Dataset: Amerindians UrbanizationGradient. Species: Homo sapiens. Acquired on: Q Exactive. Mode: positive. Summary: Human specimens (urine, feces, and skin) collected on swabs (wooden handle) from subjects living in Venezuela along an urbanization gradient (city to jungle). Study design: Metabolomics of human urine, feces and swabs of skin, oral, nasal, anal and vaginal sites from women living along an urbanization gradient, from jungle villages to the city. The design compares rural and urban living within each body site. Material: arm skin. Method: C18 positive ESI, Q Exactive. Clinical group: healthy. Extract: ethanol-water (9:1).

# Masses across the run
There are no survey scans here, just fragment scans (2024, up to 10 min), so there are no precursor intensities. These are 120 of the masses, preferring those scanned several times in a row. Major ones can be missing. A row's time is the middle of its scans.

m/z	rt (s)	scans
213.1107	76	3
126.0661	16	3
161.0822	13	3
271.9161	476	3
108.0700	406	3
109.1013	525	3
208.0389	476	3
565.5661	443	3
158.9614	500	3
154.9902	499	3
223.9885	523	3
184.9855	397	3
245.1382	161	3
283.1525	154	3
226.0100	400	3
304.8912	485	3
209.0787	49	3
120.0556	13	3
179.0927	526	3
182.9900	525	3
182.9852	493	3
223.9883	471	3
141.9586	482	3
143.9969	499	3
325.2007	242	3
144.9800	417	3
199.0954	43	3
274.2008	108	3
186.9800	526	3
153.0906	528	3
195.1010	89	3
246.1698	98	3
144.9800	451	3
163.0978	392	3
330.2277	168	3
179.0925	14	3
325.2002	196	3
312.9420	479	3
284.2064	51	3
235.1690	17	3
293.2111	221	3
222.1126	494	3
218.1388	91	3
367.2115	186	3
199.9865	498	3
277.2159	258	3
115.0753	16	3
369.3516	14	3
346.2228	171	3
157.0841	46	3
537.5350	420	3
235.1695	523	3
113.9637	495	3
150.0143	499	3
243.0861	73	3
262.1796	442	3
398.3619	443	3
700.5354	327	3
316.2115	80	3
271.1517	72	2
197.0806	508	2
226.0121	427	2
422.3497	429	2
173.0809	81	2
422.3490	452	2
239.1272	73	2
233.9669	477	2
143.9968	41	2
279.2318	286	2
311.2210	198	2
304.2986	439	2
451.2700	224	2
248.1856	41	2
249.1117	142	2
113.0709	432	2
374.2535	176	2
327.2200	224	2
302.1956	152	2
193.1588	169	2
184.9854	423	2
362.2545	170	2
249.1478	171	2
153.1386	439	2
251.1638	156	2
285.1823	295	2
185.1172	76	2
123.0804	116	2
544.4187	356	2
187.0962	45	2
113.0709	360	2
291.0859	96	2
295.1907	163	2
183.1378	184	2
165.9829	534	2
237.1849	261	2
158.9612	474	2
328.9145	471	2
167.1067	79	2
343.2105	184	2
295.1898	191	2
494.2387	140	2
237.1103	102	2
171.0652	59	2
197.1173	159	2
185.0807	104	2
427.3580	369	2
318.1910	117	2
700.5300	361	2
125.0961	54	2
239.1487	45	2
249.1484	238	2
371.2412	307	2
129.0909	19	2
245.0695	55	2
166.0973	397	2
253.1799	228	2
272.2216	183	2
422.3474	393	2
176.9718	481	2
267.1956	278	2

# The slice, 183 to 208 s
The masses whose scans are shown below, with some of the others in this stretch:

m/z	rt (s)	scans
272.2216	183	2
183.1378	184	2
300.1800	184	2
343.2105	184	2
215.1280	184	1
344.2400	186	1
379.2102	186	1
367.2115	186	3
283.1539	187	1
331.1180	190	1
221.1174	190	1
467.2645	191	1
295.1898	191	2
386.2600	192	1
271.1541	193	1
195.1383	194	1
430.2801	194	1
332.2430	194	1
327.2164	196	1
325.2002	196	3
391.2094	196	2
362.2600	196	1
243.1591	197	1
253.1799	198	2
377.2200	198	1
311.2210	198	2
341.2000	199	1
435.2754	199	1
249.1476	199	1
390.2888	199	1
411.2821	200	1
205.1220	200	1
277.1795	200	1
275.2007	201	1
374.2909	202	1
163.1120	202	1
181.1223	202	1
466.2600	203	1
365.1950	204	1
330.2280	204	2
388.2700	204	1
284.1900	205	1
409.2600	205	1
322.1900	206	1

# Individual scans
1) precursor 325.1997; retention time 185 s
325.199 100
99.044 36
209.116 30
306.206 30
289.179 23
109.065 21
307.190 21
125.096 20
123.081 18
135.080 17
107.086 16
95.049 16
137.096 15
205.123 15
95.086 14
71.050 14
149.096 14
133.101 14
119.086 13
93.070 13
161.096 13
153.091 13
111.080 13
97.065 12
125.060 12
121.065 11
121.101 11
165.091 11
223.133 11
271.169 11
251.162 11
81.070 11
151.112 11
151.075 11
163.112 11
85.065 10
Mass differences fit H2O to 307.190, 2 H2O to 289.179, 3 H2O to 271.169. Low-mass fragments fit 119.086 C9H11+, 107.086 C8H11+, 95.086 C7H11+, 93.070 C7H9+, 71.050 C4H7O+. No confident formula. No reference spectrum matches.

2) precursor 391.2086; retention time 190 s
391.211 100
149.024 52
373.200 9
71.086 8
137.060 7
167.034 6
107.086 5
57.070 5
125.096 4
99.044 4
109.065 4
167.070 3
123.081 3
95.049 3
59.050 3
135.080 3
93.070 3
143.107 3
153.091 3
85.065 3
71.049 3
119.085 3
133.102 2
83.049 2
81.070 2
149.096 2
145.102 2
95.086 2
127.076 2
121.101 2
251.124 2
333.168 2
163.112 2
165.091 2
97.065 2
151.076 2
Mass differences fit H2O to 373.200. Fragment formulas: 373.200 C20H30NaO5+, 167.034 C8H7O4+, 149.024 C8H5O3+, 137.060 C8H9O2+, 107.086 C8H11+, 71.086 C5H11+. Ion formula probably C20H32NaO6+.

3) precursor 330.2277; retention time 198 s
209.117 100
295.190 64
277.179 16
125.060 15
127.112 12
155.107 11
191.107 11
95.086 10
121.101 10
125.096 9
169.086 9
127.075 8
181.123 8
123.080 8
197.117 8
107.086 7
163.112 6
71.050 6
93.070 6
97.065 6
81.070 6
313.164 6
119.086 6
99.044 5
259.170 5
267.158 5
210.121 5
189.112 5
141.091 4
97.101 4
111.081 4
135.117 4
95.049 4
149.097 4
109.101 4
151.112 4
Mass differences fit H2O + NH3 to 295.190. Assigned product ions: 295.190 C17H27O4+, 277.179 C17H25O3+, 125.060 C7H9O2+. Ion C17H32NO5+, likely [M+NH4]+ of C17H28O5; structure open.

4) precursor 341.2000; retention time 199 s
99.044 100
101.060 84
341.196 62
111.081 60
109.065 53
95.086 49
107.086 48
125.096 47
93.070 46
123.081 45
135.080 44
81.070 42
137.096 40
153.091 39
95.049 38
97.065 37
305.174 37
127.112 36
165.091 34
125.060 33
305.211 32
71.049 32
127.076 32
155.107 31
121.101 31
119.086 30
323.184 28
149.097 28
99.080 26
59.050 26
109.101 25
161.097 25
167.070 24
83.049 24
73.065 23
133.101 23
Low-mass fragments fit 107.086 C8H11+, 95.086 C7H11+, 93.070 C7H9+, 81.070 C6H9+, 71.049 C4H7O+. No confident formula. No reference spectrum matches.

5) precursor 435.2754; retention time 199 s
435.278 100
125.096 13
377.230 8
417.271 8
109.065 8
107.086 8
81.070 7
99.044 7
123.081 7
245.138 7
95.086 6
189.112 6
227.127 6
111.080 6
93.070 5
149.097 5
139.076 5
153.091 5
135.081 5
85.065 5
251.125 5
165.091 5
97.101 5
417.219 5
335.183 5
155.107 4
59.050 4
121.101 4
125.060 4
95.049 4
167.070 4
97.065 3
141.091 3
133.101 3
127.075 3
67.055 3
Ion formula probably C25H39O6+. This scan alone may not settle the call.

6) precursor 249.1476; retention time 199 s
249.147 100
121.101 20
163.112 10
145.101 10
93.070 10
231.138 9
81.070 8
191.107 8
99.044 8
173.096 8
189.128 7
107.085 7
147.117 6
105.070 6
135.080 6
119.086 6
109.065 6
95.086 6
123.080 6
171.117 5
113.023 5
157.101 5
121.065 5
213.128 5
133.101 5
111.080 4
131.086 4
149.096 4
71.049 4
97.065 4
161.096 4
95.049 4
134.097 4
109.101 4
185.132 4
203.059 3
Mass differences fit H2O to 231.138, 2 H2O to 213.128, C2H4O2 to 189.128, CH2O2 + H2O to 185.132. Ion formula probably C13H22NaO3+.

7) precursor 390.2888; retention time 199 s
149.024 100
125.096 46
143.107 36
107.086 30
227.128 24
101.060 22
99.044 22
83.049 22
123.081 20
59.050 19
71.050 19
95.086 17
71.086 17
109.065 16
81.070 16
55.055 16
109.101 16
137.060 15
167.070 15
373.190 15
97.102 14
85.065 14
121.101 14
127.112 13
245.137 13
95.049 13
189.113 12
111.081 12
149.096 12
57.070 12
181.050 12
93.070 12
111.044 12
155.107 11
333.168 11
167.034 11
Low-mass fragments fit 107.086 C8H11+, 95.086 C7H11+, 71.086 C5H11+, 71.050 C4H7O+, 59.050 C3H7O+. No confident formula. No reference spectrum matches.

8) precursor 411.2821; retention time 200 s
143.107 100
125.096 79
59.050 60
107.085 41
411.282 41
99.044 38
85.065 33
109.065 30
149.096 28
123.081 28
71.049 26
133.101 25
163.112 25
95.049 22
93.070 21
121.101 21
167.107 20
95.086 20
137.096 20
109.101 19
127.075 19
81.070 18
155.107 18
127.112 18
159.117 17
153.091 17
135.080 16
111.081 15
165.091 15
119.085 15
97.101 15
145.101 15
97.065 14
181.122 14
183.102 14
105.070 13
Low-mass fragments fit 107.085 C8H11+, 95.086 C7H11+, 93.070 C7H9+, 71.049 C4H7O+, 59.050 C3H7O+. No confident formula. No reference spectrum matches.

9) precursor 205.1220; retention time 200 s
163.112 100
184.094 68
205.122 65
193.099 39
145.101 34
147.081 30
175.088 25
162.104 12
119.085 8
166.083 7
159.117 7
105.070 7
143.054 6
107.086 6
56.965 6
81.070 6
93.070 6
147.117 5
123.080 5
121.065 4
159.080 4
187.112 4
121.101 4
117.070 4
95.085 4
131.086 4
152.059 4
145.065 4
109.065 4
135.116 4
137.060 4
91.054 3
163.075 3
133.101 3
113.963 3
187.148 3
Mass differences fit C2H2O to 163.112, C2H4O2 to 145.101. Fragments: 163.112 C11H15O+, 159.117 C12H15+, 147.081 C10H11O+, 145.101 C11H13+, 119.085 C9H11+, 105.070 C8H9+. Ion formula probably C13H17O2+.
Possible structures for C13H16O2 [M+H]+ (probability):
- 0.11 CC(=O)C=C=C1C(C)=CC(=O)CC1(C)C
- 0.89 other

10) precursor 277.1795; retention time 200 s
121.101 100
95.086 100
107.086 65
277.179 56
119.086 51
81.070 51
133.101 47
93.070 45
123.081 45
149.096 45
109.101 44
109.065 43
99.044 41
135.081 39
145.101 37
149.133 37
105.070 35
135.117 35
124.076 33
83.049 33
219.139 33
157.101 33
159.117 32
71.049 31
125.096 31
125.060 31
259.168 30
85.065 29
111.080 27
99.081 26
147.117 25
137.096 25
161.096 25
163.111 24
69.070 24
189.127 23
Appears at about the same time as scan 3, and together they fit one molecule, C17H28O5, as [M+NH4]+ there and [M+H-2H2O]+ here. The ion is then C17H25O3+.

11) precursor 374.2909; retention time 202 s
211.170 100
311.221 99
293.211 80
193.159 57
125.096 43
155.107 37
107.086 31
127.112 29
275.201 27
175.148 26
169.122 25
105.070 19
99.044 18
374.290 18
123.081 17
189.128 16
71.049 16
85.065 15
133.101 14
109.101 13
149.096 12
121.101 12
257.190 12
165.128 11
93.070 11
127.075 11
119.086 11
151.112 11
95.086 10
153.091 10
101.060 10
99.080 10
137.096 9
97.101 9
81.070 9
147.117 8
Ion formula probably C20H40NO5+. This scan alone may not settle the call.

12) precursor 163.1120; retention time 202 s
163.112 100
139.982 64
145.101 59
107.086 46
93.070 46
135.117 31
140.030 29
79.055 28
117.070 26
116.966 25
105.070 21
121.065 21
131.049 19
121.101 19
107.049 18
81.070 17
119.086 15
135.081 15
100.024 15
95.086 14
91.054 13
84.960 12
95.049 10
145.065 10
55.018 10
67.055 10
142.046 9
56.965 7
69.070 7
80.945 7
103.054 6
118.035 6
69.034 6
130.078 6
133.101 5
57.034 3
Mass differences fit H2O to 145.101, CO to 135.117, C3H6 to 121.065, C2H6O to 117.070. Assigned product ions: 145.101 C11H13+, 107.086 C8H11+, 93.070 C7H9+. Composition C11H15O+; not identified further.

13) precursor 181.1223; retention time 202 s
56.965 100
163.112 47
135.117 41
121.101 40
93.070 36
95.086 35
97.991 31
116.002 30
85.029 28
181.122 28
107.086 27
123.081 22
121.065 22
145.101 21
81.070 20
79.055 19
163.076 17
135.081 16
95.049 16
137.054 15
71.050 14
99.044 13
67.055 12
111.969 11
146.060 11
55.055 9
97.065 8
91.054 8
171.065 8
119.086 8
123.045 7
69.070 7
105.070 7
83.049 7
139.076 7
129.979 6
Mass differences fit H2O to 163.112, 2 H2O to 145.101, CH2O2 to 135.117, C2H6O to 135.081. Fragments: 163.112 C11H15O+, 135.117 C10H15+, 93.070 C7H9+. Composition C11H17O2+; not identified further.

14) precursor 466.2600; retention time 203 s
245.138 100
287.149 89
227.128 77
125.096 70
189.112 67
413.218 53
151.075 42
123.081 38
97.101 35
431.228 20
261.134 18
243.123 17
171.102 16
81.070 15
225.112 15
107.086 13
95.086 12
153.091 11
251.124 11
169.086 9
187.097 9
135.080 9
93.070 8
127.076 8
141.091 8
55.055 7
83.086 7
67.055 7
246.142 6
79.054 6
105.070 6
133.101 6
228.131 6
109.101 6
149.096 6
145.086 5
Low-mass fragments fit 107.086 C8H11+, 97.101 C7H13+, 95.086 C7H11+, 93.070 C7H9+, 81.070 C6H9+. No confident formula. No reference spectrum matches.

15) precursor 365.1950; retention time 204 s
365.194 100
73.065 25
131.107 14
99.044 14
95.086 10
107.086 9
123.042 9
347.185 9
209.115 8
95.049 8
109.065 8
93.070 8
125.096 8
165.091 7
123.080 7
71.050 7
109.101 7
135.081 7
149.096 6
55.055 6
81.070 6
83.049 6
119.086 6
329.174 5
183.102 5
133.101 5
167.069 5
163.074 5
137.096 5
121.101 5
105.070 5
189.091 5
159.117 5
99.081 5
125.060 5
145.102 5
Mass differences fit H2O to 347.185, 2 H2O to 329.174. Ranked ion formulas (unconfirmed): C20H29O6+, score 0.89. The first would be C20H28O6 as [M+H]+. Assuming C20H29O6+: assigned product ions: 131.107 C7H15O2+, 99.044 C5H7O2+, 95.086 C7H11+, 73.065 C4H9O+. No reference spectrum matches.

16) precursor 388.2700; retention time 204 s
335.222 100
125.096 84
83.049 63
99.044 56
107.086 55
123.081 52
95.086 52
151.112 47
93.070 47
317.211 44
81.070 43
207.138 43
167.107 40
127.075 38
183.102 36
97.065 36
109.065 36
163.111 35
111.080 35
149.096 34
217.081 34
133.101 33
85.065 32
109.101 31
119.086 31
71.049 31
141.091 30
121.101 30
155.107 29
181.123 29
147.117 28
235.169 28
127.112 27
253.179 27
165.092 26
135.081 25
Peaks explained: 335.222 C20H31O4+, 83.049 C5H7O+. Ion formula probably C20H38NO6+.

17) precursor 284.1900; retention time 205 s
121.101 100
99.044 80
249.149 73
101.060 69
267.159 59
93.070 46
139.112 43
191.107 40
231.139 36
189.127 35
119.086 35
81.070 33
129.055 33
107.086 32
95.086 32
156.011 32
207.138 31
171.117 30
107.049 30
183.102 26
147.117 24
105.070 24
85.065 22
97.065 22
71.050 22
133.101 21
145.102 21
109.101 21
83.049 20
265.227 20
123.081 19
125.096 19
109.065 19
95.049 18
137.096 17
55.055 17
Low-mass fragments fit 119.086 C9H11+, 107.086 C8H11+, 95.086 C7H11+, 93.070 C7H9+, 81.070 C6H9+. No confident formula. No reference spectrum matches.

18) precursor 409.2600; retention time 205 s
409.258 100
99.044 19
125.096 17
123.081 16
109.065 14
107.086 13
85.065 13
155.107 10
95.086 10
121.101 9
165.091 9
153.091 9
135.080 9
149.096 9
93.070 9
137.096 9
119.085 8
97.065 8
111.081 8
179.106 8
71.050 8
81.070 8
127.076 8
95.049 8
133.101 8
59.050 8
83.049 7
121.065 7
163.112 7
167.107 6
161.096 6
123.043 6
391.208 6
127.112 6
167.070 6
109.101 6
Low-mass fragments fit 155.107 C9H15O2+, 119.085 C9H11+, 107.086 C8H11+, 95.086 C7H11+, 93.070 C7H9+. Ranked ion formulas (unconfirmed): C23H37O6+, score 0.57; C24H33N4O2+, score 0.32; C22H38N2O3P+, score 0.08. The first would be C23H36O6 as [M+H]+. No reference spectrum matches. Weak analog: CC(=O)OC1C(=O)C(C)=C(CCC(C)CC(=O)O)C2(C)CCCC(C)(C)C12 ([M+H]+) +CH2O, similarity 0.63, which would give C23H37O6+.

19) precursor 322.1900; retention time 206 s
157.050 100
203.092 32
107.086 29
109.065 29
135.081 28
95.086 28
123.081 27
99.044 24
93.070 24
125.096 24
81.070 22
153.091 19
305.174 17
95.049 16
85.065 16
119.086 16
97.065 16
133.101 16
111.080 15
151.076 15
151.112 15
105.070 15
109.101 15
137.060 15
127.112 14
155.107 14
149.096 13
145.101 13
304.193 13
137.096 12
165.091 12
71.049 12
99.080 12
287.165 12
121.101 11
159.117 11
Low-mass fragments fit 119.086 C9H11+, 107.086 C8H11+, 95.086 C7H11+, 93.070 C7H9+, 81.070 C6H9+. No confident formula. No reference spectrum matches.

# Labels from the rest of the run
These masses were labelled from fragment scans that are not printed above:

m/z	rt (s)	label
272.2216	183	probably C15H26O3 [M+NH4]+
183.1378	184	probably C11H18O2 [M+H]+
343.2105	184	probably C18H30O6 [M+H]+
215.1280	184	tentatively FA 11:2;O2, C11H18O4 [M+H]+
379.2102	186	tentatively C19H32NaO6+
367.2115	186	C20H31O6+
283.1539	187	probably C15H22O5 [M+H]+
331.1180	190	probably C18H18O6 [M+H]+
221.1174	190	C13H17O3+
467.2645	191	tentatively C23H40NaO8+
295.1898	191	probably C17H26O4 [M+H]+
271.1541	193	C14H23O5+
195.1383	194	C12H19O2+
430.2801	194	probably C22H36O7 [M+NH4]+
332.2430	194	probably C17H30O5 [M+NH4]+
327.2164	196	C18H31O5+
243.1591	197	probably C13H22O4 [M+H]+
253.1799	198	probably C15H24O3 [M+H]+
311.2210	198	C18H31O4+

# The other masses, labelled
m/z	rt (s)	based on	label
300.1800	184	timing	probably [M+NH4]+ of the molecule that gives 283.1539 (C15H22O5)
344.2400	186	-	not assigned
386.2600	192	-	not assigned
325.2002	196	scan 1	not assigned
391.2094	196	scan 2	tentatively C20H32NaO6+
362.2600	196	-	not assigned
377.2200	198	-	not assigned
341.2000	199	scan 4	not assigned
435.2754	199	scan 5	tentatively C25H39O6+
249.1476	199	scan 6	tentatively C13H22NaO3+
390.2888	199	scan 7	not assigned
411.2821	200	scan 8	not assigned
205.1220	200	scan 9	tentatively C13H17O2+
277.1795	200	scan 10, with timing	probably [M+H-2H2O]+ of the molecule that gives 330.2280 (C17H28O5)
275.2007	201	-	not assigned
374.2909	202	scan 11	tentatively C20H40NO5+
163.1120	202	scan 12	C11H15O+
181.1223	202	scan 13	C11H17O2+
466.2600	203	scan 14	not assigned
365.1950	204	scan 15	not assigned
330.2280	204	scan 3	probably C17H28O5 [M+NH4]+
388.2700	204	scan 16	tentatively C20H38NO6+
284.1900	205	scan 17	not assigned
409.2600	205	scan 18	not assigned
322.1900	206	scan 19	not assigned

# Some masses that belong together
- At 187 s, 2 masses probably come from one molecule, C15H22O5: 283.1539 [M+H]+ and 300.1800 [M+NH4]+.
- At 204 s, 2 masses probably come from one molecule, C17H28O5: 330.2280 [M+NH4]+ and 277.1795 [M+H-2H2O]+.